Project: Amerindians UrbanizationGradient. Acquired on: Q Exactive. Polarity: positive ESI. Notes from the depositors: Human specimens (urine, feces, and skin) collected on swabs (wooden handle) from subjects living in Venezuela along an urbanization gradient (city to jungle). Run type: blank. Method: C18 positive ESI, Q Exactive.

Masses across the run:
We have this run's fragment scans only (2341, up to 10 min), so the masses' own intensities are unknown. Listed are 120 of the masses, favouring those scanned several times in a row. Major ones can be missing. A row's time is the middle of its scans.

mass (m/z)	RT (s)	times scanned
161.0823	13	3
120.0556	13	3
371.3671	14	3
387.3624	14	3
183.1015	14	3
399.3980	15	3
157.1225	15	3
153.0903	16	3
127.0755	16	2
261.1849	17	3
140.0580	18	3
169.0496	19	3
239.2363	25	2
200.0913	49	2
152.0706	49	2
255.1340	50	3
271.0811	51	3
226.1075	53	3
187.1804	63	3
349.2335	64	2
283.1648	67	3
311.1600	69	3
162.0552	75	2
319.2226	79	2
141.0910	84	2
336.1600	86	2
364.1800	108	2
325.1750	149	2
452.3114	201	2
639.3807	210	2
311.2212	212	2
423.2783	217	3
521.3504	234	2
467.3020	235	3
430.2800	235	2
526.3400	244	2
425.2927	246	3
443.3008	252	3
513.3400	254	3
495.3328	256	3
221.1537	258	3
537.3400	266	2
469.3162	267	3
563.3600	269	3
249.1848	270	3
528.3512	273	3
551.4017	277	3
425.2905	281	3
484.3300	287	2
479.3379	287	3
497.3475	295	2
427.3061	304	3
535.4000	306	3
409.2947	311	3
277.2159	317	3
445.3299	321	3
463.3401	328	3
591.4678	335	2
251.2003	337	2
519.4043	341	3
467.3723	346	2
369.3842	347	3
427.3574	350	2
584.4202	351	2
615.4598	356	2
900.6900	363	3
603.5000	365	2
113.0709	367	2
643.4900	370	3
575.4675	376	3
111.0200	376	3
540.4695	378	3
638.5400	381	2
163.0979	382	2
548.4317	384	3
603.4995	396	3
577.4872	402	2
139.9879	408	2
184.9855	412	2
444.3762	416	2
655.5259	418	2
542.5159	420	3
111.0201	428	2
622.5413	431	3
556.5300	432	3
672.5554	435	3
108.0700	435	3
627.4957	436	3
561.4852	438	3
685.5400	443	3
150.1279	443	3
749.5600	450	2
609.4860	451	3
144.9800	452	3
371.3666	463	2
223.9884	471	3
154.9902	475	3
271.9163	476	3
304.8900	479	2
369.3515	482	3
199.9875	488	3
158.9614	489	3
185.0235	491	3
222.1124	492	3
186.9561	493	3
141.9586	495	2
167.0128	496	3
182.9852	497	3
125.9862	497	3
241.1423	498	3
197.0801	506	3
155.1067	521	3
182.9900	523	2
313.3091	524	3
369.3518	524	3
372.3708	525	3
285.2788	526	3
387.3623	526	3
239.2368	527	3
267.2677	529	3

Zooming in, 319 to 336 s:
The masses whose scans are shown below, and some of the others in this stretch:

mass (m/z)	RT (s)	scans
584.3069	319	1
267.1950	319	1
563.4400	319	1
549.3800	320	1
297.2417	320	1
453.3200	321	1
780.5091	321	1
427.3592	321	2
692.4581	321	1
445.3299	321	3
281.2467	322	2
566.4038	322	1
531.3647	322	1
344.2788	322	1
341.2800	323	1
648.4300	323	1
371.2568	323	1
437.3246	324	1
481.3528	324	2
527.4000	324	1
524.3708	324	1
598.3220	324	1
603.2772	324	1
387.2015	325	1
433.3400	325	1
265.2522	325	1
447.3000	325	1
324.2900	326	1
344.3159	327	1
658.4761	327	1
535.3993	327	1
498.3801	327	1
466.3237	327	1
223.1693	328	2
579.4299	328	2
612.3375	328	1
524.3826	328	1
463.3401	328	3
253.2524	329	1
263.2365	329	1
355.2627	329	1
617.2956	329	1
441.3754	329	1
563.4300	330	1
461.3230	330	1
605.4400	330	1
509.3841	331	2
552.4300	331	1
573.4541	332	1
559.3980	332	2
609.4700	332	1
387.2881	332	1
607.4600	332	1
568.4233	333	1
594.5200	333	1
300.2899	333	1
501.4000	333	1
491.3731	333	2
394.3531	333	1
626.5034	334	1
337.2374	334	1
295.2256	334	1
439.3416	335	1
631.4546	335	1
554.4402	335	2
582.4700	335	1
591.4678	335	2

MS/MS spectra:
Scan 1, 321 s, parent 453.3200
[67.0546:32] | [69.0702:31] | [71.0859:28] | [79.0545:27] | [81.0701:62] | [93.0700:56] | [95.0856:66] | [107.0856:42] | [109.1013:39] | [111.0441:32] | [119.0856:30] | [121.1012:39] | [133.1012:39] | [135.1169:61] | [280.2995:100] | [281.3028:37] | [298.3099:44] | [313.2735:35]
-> Tentative composition C26H45O6+. Confidence 0.68.
Fragment ions:
- 67.0546: C5H7+
- 69.0702: C5H9+
- 71.0859: C5H11+
- 79.0545: C6H7+
- 81.0701: C6H9+
- 93.0700: C7H9+
- 95.0856: C7H11+
- 107.0856: C8H11+
- 109.1013: C8H13+
- 111.0441: C6H7O2+
- 119.0856: C9H11+
- 313.2735: C19H37O3+

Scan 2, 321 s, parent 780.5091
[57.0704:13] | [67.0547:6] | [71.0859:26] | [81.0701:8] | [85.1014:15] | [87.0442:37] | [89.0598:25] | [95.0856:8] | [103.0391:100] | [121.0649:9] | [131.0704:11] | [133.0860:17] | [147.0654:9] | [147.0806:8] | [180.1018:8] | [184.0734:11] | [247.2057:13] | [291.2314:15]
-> [M+NH4]+ of C39H70O14; a weak lead is CCCCCCCCCc1ccc(OCCOCCOCCOCCOCCOCCOCCOCCOCCOCCOCCOCC(=O)O)cc1 or something close to it. Confidence 0.52. Likely class: Phenol ethers.
Fragment ions:
- 57.0704: C4H9+
- 67.0547: C5H7+
- 71.0859: C5H11+
- 81.0701: C6H9+
- 85.1014: C6H13+
- 87.0442: C4H7O2+
- 89.0598: C4H9O2+
- 95.0856: C7H11+
- 103.0391: C4H7O3+
- 121.0649: C8H9O+
- 131.0704: C6H11O3+
- 147.0654: C6H11O4+
- 147.0806: C10H11O+
- 180.1018: C10H14NO2+
- 247.2057: C17H27O+
- 291.2314: C19H31O2+
Candidates for C39H70O14 [M+NH4]+, with the chance of each:
- CCCCCCCCCc1ccc(OCCOCCOCCOCCOCCOCCOCCOCCOCCOCCOCCOCC(=O)O)cc1 0.43
- CCC(C)CCC(CC)c1ccc(OCCOCCOCCOCCOCCOCCOCCOCCOCCOCCOCCOCC(=O)O)cc1 0.06
- none of these 0.51

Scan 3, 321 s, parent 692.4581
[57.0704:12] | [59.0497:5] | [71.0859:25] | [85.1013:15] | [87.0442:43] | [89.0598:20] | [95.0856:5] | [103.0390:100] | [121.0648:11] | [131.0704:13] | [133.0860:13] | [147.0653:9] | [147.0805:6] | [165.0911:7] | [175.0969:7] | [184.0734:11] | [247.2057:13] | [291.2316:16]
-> [M+NH4]+ of C35H62O12; a weak lead is CCCCCCCCCc1ccc(OCCOCCOCCOCCOCCOCCOCCOCCOCCOCC(=O)O)cc1 or something close to it. Confidence 0.53.
Fragment ions:
- 57.0704: C4H9+
- 59.0497: C3H7O+
- 71.0859: C5H11+
- 85.1013: C6H13+
- 87.0442: C4H7O2+
- 89.0598: C4H9O2+
- 95.0856: C7H11+
- 103.0390: C4H7O3+
- 121.0648: C8H9O+
- 131.0704: C6H11O3+
- 147.0653: C6H11O4+
- 147.0805: C10H11O+
- 165.0911: C10H13O2+
- 175.0969: C8H15O4+
- 247.2057: C17H27O+
- 291.2316: C19H31O2+
Candidates for C35H62O12 [M+NH4]+, with the chance of each:
- CCCCCCCCCc1ccc(OCCOCCOCCOCCOCCOCCOCCOCCOCCOCC(=O)O)cc1 0.42
- CCC(C)CCC(CC)c1ccc(OCCOCCOCCOCCOCCOCCOCCOCCOCCOCC(=O)O)cc1 0.06
- none of these 0.52

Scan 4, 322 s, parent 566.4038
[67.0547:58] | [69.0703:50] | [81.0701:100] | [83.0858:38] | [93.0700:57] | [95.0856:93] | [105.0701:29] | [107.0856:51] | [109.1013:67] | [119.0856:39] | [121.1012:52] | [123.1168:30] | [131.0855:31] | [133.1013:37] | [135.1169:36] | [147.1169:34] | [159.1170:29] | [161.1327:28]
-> Tentative composition C32H56NO7+. Confidence 0.84.
Fragment ions:
- 67.0547: C5H7+
- 69.0703: C5H9+
- 81.0701: C6H9+
- 83.0858: C6H11+
- 93.0700: C7H9+
- 95.0856: C7H11+
- 105.0701: C8H9+
- 107.0856: C8H11+
- 109.1013: C8H13+
- 119.0856: C9H11+
- 123.1168: C9H15+
- 131.0855: C10H11+
- 159.1170: C12H15+
- 161.1327: C12H17+

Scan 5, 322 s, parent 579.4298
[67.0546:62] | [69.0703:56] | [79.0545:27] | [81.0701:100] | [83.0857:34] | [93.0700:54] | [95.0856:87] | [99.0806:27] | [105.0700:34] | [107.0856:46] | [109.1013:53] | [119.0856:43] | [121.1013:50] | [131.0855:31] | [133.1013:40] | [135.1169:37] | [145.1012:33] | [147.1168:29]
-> Likely formula C30H56O9 ([M+NH4]+, ion C30H60NO9+). What was isolated is the M+1 isotope of that ion. Confidence 0.79.

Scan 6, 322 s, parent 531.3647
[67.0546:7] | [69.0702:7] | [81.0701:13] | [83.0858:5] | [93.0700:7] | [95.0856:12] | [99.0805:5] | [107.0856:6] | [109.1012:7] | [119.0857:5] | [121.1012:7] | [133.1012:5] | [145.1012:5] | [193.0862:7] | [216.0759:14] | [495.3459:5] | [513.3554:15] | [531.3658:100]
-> Tentative composition C32H51O6+. A better scan would help confirm this. Confidence 0.79.
Fragment ions:
- 67.0546: C5H7+
- 69.0702: C5H9+
- 81.0701: C6H9+
- 83.0858: C6H11+
- 93.0700: C7H9+
- 95.0856: C7H11+
- 99.0805: C6H11O+
- 107.0856: C8H11+
- 109.1012: C8H13+
- 119.0857: C9H11+
- 145.1012: C11H13+
- 193.0862: C11H13O3+
- 495.3459: C32H47O4+ (2 H2O lost)
- 513.3554: C32H49O5+ (H2O lost)
- 531.3658: precursor

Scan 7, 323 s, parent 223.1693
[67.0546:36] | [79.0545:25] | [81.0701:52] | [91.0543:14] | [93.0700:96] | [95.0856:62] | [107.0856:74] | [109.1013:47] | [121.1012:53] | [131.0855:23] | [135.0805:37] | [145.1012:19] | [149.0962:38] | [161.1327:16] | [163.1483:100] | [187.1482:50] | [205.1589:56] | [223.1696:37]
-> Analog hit: 5-hydroxyculmorin | CC1(C)C(O)CCC2(C)C3C(O)CC2(C)C(O)C31 | [M+H-H2O]+ | delta -14.0157 | -CH2. Ion formula C14H23O2+. The scaffold is a hypothesis.
Fragment ions:
- 67.0546: C5H7+
- 79.0545: C6H7+
- 81.0701: C6H9+
- 91.0543: C7H7+
- 93.0700: C7H9+
- 95.0856: C7H11+
- 107.0856: C8H11+
- 109.1013: C8H13+
- 135.0805: C9H11O+ (C5H12O lost)
- 145.1012: C11H13+
- 149.0962: C10H13O+ (C4H10O lost)
- 161.1327: C12H17+ (C2H6O2 lost)
- 163.1483: C12H19+ (C2H4O2 lost)
- 187.1482: C14H19+ (2 H2O lost)
- 205.1589: C14H21O+ (H2O lost)
- 223.1696: precursor

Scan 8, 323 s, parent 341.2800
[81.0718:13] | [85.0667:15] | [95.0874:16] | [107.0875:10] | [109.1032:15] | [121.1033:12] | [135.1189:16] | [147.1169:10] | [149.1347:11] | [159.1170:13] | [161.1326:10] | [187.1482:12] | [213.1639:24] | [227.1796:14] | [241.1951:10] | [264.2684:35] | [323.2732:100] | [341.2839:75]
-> Fragments with one fitting formula: 161.1326 C12H17+. Formula: undetermined. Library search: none.

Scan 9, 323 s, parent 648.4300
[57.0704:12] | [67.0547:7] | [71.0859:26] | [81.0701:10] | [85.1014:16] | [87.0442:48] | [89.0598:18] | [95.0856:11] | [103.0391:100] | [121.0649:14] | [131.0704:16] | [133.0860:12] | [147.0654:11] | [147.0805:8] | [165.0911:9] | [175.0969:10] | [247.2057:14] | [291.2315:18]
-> Likely formula C33H58O11 ([M+NH4]+, ion C33H62NO11+). Confidence 0.97. Likely class: Phenol ethers.
Fragment ions:
- 57.0704: C4H9+
- 67.0547: C5H7+
- 71.0859: C5H11+
- 81.0701: C6H9+
- 85.1014: C6H13+
- 87.0442: C4H7O2+
- 89.0598: C4H9O2+
- 95.0856: C7H11+
- 103.0391: C4H7O3+
- 121.0649: C8H9O+
- 131.0704: C6H11O3+
- 147.0654: C6H11O4+
- 147.0805: C10H11O+
- 165.0911: C10H13O2+
- 175.0969: C8H15O4+
- 247.2057: C17H27O+
- 291.2315: C19H31O2+
Candidates for C33H58O11 [M+NH4]+, with the chance of each:
- CCCCCCCCCc1ccc(OCCOCCOCCOCCOCCOCCOCCOCCOCC(=O)O)cc1 (in silico) 0.11
- CCC(C)CCC(CC)c1ccc(OCCOCCOCCOCCOCCOCCOCCOCCOCC(=O)O)cc1 0.05
- none of these 0.84

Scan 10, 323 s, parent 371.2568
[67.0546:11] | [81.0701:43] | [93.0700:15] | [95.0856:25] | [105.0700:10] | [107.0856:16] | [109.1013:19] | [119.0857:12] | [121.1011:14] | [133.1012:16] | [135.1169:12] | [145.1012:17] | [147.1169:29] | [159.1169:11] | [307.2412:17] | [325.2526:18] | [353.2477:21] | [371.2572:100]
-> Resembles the [M+H-H2O]+ spectrum of Deoxycholic acid (CC(CCC(=O)O)C1CCC2C3CCC4CC(O)CCC4(C)C3CC(O)C12C, m/z 375.2894); the precursor differs by -H4. Ion formula C24H35O3+. The formula is firmer than the structure.
Fragment ions:
- 67.0546: C5H7+
- 81.0701: C6H9+
- 93.0700: C7H9+
- 95.0856: C7H11+
- 105.0700: C8H9+
- 107.0856: C8H11+
- 109.1013: C8H13+
- 119.0857: C9H11+
- 145.1012: C11H13+
- 159.1169: C12H15+
- 307.2412: C23H31+ (CH2O2 + H2O lost)
- 353.2477: C24H33O2+ (H2O lost)
- 371.2572: precursor

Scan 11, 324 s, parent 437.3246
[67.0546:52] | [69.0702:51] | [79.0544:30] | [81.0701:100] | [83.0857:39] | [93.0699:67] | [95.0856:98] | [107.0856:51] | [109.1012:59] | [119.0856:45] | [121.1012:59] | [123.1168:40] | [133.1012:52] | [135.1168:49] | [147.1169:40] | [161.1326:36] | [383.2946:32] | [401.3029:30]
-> The ion is C26H45O5+. Confidence 0.99.
Fragment ions:
- 67.0546: C5H7+
- 69.0702: C5H9+
- 79.0544: C6H7+
- 81.0701: C6H9+
- 83.0857: C6H11+
- 93.0699: C7H9+
- 95.0856: C7H11+
- 107.0856: C8H11+
- 109.1012: C8H13+
- 119.0856: C9H11+
- 123.1168: C9H15+
- 161.1326: C12H17+
- 383.2946: C26H39O2+ (3 H2O lost)
- 401.3029: C26H41O3+ (2 H2O lost)

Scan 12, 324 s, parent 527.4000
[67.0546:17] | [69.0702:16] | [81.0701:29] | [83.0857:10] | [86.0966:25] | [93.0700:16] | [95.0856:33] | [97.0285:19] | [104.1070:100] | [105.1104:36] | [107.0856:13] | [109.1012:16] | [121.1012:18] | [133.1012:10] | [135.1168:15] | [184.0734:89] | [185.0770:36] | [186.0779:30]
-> Fragments with one fitting formula: 109.1012 C8H13+, 107.0856 C8H11+, 104.1070 C5H14NO+, 95.0856 C7H11+, 93.0700 C7H9+, 86.0966 C5H12N+, 83.0857 C6H11+, 81.0701 C6H9+, 69.0702 C5H9+, 67.0546 C5H7+. Commonly read as 104.1070 (choline), though other structures fit. Formula: undetermined. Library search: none.

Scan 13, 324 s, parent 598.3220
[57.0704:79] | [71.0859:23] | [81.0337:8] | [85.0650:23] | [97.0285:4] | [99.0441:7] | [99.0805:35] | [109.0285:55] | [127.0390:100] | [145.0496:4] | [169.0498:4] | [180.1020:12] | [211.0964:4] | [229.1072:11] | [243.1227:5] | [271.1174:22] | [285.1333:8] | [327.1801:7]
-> Tentative composition C30H48NO11+. Confidence 0.57.
Fragment ions:
- 57.0704: C4H9+
- 71.0859: C5H11+
- 81.0337: C5H5O+
- 85.0650: C5H9O+
- 97.0285: C5H5O2+
- 99.0441: C5H7O2+
- 99.0805: C6H11O+
- 109.0285: C6H5O2+
- 127.0390: C6H7O3+
- 145.0496: C6H9O4+
- 169.0498: C8H9O4+
- 180.1020: C10H14NO2+
- 211.0964: C11H15O4+
- 229.1072: C11H17O5+
- 243.1227: C12H19O5+
- 271.1174: C13H19O6+
- 285.1333: C14H21O6+
- 327.1801: C17H27O6+

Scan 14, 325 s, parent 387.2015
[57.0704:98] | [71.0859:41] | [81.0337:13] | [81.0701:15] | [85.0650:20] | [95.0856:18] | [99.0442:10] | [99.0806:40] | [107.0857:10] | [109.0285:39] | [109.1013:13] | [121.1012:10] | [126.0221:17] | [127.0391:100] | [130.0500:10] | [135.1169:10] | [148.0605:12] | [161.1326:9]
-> Tentative composition C19H31O8+. Confidence 0.69.
Fragment ions:
- 57.0704: C4H9+
- 71.0859: C5H11+
- 81.0337: C5H5O+
- 81.0701: C6H9+
- 85.0650: C5H9O+
- 95.0856: C7H11+
- 99.0442: C5H7O2+
- 99.0806: C6H11O+
- 107.0857: C8H11+
- 109.0285: C6H5O2+
- 109.1013: C8H13+
- 127.0391: C6H7O3+
- 161.1326: C12H17+

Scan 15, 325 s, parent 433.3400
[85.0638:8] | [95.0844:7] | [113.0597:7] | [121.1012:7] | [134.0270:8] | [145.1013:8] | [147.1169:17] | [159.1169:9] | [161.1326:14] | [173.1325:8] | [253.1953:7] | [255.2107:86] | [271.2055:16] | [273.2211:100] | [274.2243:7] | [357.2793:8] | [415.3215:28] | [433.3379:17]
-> Fragments with one fitting formula: 173.1325 C13H17+, 161.1326 C12H17+, 159.1169 C12H15+, 145.1013 C11H13+. Formula: undetermined. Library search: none.

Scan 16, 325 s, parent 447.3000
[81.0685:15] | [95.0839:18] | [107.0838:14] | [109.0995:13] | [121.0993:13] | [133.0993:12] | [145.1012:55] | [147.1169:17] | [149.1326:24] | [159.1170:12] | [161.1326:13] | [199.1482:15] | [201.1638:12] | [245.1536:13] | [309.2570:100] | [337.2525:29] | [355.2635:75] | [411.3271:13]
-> Fragments with one fitting formula: 161.1326 C12H17+, 159.1170 C12H15+, 149.1326 C11H17+, 145.1012 C11H13+. Formula: undetermined. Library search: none.

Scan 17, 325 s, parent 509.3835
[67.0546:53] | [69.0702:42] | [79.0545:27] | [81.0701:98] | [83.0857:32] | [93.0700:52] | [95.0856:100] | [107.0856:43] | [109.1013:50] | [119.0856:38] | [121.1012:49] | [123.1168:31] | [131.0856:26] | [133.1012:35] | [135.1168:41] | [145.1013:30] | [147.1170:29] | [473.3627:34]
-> Likely formula C30H52O6 ([M+H]+, ion C30H53O6+). Confidence 0.95.
Fragment ions:
- 67.0546: C5H7+
- 69.0702: C5H9+
- 79.0545: C6H7+
- 81.0701: C6H9+
- 83.0857: C6H11+
- 93.0700: C7H9+
- 95.0856: C7H11+
- 107.0856: C8H11+
- 109.1013: C8H13+
- 119.0856: C9H11+
- 123.1168: C9H15+
- 131.0856: C10H11+
- 145.1013: C11H13+
- 473.3627: C30H49O4+ (2 H2O lost)

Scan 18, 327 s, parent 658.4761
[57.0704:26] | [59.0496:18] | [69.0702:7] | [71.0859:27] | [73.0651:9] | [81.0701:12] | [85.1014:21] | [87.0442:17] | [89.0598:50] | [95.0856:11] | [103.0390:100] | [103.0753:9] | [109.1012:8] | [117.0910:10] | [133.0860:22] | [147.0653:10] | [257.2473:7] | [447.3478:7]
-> Likely formula C32H64O12 ([M+NH4]+, ion C32H68NO12+). Confidence 0.99. Likely class: Carboxylic acids and derivatives.
Fragment ions:
- 57.0704: C4H9+
- 59.0496: C3H7O+
- 69.0702: C5H9+
- 71.0859: C5H11+
- 73.0651: C4H9O+
- 81.0701: C6H9+
- 85.1014: C6H13+
- 87.0442: C4H7O2+
- 89.0598: C4H9O2+
- 95.0856: C7H11+
- 103.0390: C4H7O3+
- 103.0753: C5H11O2+
- 109.1012: C8H13+
- 117.0910: C6H13O2+
- 147.0653: C6H11O4+
- 257.2473: C16H33O2+
Candidates for C32H64O12 [M+NH4]+, with the chance of each:
- CCCCCCCCCCCCOCCOCCOCCOCCOCCOCCOCCOCCOCCOCC(=O)O 0.18
- none of these 0.82

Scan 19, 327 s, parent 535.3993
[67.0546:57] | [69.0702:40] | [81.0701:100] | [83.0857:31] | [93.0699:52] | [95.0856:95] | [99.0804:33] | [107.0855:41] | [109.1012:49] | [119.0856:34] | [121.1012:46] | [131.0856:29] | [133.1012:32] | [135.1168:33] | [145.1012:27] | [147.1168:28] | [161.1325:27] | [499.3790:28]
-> Likely formula C32H54O6 ([M+H]+, ion C32H55O6+). Confidence 0.73.
Fragment ions:
- 67.0546: C5H7+
- 69.0702: C5H9+
- 81.0701: C6H9+
- 83.0857: C6H11+
- 93.0699: C7H9+
- 95.0856: C7H11+
- 99.0804: C6H11O+
- 107.0855: C8H11+
- 109.1012: C8H13+
- 119.0856: C9H11+
- 131.0856: C10H11+
- 145.1012: C11H13+
- 161.1325: C12H17+
- 499.3790: C32H51O4+ (2 H2O lost)
Candidates for C32H54O6 [M+H]+, with the chance of each:
- C=CC=CC(C)C1OC(=O)CCC=CC(C)C(O)CC(O)C=CC(C)C(O)C(C)CC(C)CCC(O)C1C 0.21
- C=CC=CC(C)C(O)C(C)C1CCC(C)CC(C)C(O)C(C)C=CC(O)CC(O)C(C)C=CCCC(=O)O1 0.03
- none of these 0.76

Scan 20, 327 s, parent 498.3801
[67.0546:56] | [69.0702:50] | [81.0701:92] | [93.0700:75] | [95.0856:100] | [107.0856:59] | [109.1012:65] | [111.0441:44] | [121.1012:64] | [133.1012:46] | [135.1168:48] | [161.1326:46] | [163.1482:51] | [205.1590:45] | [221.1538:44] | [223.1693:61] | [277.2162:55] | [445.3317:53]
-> The ion is C28H52NO6+. Confidence 0.92.
Fragment ions:
- 67.0546: C5H7+
- 69.0702: C5H9+
- 81.0701: C6H9+
- 93.0700: C7H9+
- 95.0856: C7H11+
- 107.0856: C8H11+
- 109.1012: C8H13+
- 111.0441: C6H7O2+
- 161.1326: C12H17+
- 163.1482: C12H19+
- 205.1590: C14H21O+
- 221.1538: C14H21O2+
- 223.1693: C14H23O2+
- 277.2162: C18H29O2+
- 445.3317: C28H45O4+ (2 H2O + NH3 lost)

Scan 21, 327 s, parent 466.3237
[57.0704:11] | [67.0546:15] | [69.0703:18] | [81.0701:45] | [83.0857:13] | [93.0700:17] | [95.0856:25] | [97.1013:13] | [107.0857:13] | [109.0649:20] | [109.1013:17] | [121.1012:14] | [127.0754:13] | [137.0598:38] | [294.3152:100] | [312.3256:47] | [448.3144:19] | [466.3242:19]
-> Precursor loses H2O to 448.3144. Fragments with one fitting formula: 109.1013 C8H13+, 107.0857 C8H11+, 97.1013 C7H13+, 95.0856 C7H11+, 93.0700 C7H9+, 83.0857 C6H11+, 81.0701 C6H9+, 69.0703 C5H9+, 67.0546 C5H7+, 57.0704 C4H9+. Formula: undetermined. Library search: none.

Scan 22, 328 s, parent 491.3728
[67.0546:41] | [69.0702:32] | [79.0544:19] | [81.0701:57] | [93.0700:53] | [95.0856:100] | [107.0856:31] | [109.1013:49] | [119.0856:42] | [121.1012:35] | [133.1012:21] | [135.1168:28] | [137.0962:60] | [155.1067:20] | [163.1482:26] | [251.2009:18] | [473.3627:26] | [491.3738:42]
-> Elutes with scan 17, and together they fit one molecule, C30H52O6, as [M+H]+ there and [M+H-H2O]+ here. That would make the ion C30H51O5+.
Fragment ions:
- 67.0546: C5H7+
- 69.0702: C5H9+
- 79.0544: C6H7+
- 81.0701: C6H9+
- 93.0700: C7H9+
- 95.0856: C7H11+
- 107.0856: C8H11+
- 109.1013: C8H13+
- 119.0856: C9H11+
- 137.0962: C9H13O+
- 163.1482: C12H19+
- 473.3627: C30H49O4+ (H2O lost)
- 491.3738: precursor

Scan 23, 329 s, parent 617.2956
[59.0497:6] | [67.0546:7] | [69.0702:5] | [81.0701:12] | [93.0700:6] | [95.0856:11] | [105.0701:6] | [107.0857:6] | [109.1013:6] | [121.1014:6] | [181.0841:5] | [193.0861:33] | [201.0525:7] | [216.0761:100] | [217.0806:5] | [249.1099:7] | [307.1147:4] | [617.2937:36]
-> Tentative composition C31H46NaO11+. Another ion of the same compound would help confirm this. Confidence 0.70.
Fragment ions:
- 59.0497: C3H7O+
- 67.0546: C5H7+
- 69.0702: C5H9+
- 81.0701: C6H9+
- 93.0700: C7H9+
- 95.0856: C7H11+
- 105.0701: C8H9+
- 107.0857: C8H11+
- 109.1013: C8H13+
- 181.0841: C8H14NaO3+
- 193.0861: C11H13O3+
- 201.0525: C10H10NaO3+
- 216.0761: C11H13NaO3+•
- 249.1099: C12H18NaO4+
- 307.1147: C14H20NaO6+
- 617.2937: precursor

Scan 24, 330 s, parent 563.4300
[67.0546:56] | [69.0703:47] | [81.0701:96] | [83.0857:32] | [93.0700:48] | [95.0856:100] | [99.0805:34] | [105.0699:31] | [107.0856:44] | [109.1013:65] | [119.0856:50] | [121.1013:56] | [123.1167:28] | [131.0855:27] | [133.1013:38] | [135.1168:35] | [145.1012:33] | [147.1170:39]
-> The ion is C34H59O6+. Confidence 0.92.
Fragment ions:
- 67.0546: C5H7+
- 69.0703: C5H9+
- 81.0701: C6H9+
- 83.0857: C6H11+
- 93.0700: C7H9+
- 95.0856: C7H11+
- 99.0805: C6H11O+
- 105.0699: C8H9+
- 107.0856: C8H11+
- 109.1013: C8H13+
- 119.0856: C9H11+
- 123.1167: C9H15+
- 131.0855: C10H11+
- 145.1012: C11H13+

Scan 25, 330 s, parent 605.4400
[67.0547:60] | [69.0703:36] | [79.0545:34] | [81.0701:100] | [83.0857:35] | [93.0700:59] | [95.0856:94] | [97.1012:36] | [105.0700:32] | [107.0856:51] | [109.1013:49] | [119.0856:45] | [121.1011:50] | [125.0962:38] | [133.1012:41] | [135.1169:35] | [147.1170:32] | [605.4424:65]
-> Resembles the [M+H-H2O]+ spectrum of Panaxatriol (CC1(C)CCCC(C)(C2CCC3(C)C2C(O)CC2C4(C)CCC(O)C(C)(C)C4C(O)CC23C)O1, m/z 459.3833); the precursor differs by +C6H10O4. Ion formula C36H61O7+. The scaffold is a hypothesis.
Fragment ions:
- 67.0547: C5H7+
- 69.0703: C5H9+
- 79.0545: C6H7+
- 81.0701: C6H9+
- 83.0857: C6H11+
- 93.0700: C7H9+
- 95.0856: C7H11+
- 105.0700: C8H9+
- 107.0856: C8H11+
- 109.1013: C8H13+
- 119.0856: C9H11+
- 605.4424: precursor

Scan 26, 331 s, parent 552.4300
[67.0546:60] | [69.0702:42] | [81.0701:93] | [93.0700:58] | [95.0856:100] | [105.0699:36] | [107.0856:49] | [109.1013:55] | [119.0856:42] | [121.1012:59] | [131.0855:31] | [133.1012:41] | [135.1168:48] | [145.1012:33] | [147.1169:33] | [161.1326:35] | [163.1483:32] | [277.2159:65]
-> Appears at about the same time as scan 19, and together they fit one molecule, C32H54O6, as [M+H]+ there and [M+NH4]+ here. So this ion is probably C32H58NO6+.
Fragment ions:
- 67.0546: C5H7+
- 69.0702: C5H9+
- 81.0701: C6H9+
- 93.0700: C7H9+
- 95.0856: C7H11+
- 105.0699: C8H9+
- 107.0856: C8H11+
- 109.1013: C8H13+
- 119.0856: C9H11+
- 131.0855: C10H11+
- 145.1012: C11H13+
- 161.1326: C12H17+
- 163.1483: C12H19+
- 277.2159: C18H29O2+

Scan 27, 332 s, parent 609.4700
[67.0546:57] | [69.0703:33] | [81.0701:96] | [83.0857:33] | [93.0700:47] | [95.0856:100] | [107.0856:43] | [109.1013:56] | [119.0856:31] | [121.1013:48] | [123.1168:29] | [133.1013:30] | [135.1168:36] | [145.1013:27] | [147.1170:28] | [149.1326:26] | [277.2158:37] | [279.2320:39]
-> Tentative composition C36H65O7+. Another ion of the same compound would help confirm this. Confidence 0.50.
Fragment ions:
- 67.0546: C5H7+
- 69.0703: C5H9+
- 81.0701: C6H9+
- 83.0857: C6H11+
- 93.0700: C7H9+
- 95.0856: C7H11+
- 107.0856: C8H11+
- 109.1013: C8H13+
- 119.0856: C9H11+
- 123.1168: C9H15+
- 145.1013: C11H13+
- 149.1326: C11H17+
- 277.2158: C18H29O2+
- 279.2320: C18H31O2+

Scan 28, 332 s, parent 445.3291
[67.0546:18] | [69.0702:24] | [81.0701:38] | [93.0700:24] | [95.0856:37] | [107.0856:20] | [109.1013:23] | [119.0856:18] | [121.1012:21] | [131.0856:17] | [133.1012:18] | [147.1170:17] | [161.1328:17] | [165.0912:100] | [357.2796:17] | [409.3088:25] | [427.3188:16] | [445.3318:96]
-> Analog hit: Ergosterol peroxide | CC(C)C(C)C=CC(C)C1CCC2C1(C)CCC1C23C=CC2(CC(O)CCC12C)OO3 | [M+H]+ | delta +15.9949 | +O. Likely C28H44O4, observed as [M+H]+. The scaffold is a hypothesis.
Fragment ions:
- 67.0546: C5H7+
- 69.0702: C5H9+
- 81.0701: C6H9+
- 93.0700: C7H9+
- 95.0856: C7H11+
- 107.0856: C8H11+
- 109.1013: C8H13+
- 119.0856: C9H11+
- 131.0856: C10H11+
- 161.1328: C12H17+
- 165.0912: C10H13O2+
- 409.3088: C28H41O2+ (2 H2O lost)
- 427.3188: C28H43O3+ (H2O lost)
- 445.3318: precursor

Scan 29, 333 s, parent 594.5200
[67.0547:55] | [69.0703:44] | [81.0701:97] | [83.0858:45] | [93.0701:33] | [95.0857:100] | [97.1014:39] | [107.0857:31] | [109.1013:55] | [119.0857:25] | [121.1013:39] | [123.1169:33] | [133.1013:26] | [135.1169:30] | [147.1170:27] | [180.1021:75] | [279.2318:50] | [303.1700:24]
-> Fragments with one fitting formula: 123.1169 C9H15+, 119.0857 C9H11+, 109.1013 C8H13+, 107.0857 C8H11+, 97.1014 C7H13+, 95.0857 C7H11+, 93.0701 C7H9+, 83.0858 C6H11+, 81.0701 C6H9+, 69.0703 C5H9+, 67.0547 C5H7+. Tentative formulas, best first: C35H68N3O4+ 0.15. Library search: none.

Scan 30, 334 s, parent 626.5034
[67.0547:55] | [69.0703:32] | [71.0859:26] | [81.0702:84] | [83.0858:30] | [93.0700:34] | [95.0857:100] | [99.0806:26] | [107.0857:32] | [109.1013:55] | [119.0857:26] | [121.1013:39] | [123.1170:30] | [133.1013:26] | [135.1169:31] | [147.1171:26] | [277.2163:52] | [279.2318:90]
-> Likely formula C36H64O7 ([M+NH4]+, ion C36H68NO7+). Confidence 0.93.
Fragment ions:
- 67.0547: C5H7+
- 69.0703: C5H9+
- 71.0859: C5H11+
- 81.0702: C6H9+
- 83.0858: C6H11+
- 93.0700: C7H9+
- 95.0857: C7H11+
- 99.0806: C6H11O+
- 107.0857: C8H11+
- 109.1013: C8H13+
- 119.0857: C9H11+
- 123.1170: C9H15+
- 277.2163: C18H29O2+
- 279.2318: C18H31O2+

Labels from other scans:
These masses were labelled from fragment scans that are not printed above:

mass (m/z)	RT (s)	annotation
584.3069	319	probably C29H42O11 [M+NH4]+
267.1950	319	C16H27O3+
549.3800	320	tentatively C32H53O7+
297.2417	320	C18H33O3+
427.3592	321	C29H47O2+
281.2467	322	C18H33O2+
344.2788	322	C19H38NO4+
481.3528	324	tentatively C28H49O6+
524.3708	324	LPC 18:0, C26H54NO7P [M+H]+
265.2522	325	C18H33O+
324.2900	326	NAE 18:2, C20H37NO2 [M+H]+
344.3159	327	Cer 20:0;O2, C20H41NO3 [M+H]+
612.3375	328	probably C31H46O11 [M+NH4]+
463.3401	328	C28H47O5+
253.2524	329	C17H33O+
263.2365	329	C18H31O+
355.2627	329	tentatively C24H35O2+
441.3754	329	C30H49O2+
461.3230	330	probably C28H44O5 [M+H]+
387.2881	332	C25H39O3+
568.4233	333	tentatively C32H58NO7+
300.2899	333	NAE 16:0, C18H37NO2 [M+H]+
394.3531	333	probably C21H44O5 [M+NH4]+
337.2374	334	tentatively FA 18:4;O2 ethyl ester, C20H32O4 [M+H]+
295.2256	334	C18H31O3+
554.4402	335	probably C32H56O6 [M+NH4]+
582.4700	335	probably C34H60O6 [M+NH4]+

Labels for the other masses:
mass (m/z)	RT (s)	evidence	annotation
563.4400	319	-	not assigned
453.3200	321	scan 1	tentatively C26H45O6+
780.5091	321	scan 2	tentatively CCCCCCCCCc1ccc(OCCOCCOCCOCCOCCOCCOCCOCCOCCOCCOCCOCC(=O)O)cc1 or an isomer, C39H70O14 [M+NH4]+, usually a lab contaminant
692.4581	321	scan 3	tentatively CCCCCCCCCc1ccc(OCCOCCOCCOCCOCCOCCOCCOCCOCCOCC(=O)O)cc1 or an isomer, C35H62O12 [M+NH4]+, usually a lab contaminant
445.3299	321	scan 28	probably C28H44O4 [M+H]+
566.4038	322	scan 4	tentatively C32H56NO7+
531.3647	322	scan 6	tentatively C32H51O6+
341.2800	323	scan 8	not assigned
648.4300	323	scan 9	probably C33H58O11 [M+NH4]+
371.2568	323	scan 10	C24H35O3+
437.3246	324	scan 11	C26H45O5+
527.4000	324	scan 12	not assigned
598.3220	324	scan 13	tentatively C30H48NO11+
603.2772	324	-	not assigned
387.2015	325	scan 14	tentatively C19H31O8+
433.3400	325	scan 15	not assigned
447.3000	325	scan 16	not assigned
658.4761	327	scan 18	probably C32H64O12 [M+NH4]+
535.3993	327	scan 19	probably C32H54O6 [M+H]+
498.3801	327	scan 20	C28H52NO6+
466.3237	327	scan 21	not assigned
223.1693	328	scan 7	C14H23O2+
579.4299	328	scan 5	perhaps an isotope peak of C30H60NO9+
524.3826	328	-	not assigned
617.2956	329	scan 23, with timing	probably [M+Na]+ of the molecule that gives 612.3375 (C31H46O11)
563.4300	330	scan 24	C34H59O6+, in a PEG-type series, so probably a contaminant
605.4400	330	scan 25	C36H61O7+
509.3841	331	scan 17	probably C30H52O6 [M+H]+
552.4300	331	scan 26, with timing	probably [M+NH4]+ of the molecule that gives 535.3993 (C32H54O6)
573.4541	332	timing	probably [M+H-2H2O]+ of the molecule that gives 626.5034 (C36H64O7)
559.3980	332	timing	probably [M+Na]+ of the molecule that gives 554.4402 (C32H56O6)
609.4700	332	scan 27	tentatively C36H65O7+
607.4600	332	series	probably an ethoxylated polymer, one of a series 44.026 Da apart in neutral mass
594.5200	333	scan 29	not assigned
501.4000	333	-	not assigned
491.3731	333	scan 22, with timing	probably [M+H-H2O]+ of the molecule that gives 509.3841 (C30H52O6)
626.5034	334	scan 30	probably C36H64O7 [M+NH4]+
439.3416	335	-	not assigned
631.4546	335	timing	probably [M+Na]+ of the molecule that gives 626.5034 (C36H64O7)
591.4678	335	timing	probably [M+H-H2O]+ of the molecule that gives 626.5034 (C36H64O7)

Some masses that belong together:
- At 327 s, 2 masses probably come from one molecule, C32H54O6: 535.3993 [M+H]+ and 552.4300 [M+NH4]+.
- At 328 s, 2 masses probably come from one molecule, C31H46O11: 612.3375 [M+NH4]+ and 617.2956 [M+Na]+.
- At 331 s, 2 masses probably come from one molecule, C30H52O6: 509.3841 [M+H]+ and 491.3731 [M+H-H2O]+.
- At 334 s, 4 masses probably come from one molecule, C36H64O7: 626.5034 [M+NH4]+, 631.4546 [M+Na]+, 591.4678 [M+H-H2O]+ and 573.4541 [M+H-2H2O]+.
- At 335 s, 2 masses probably come from one molecule, C32H56O6: 554.4402 [M+NH4]+ and 559.3980 [M+Na]+.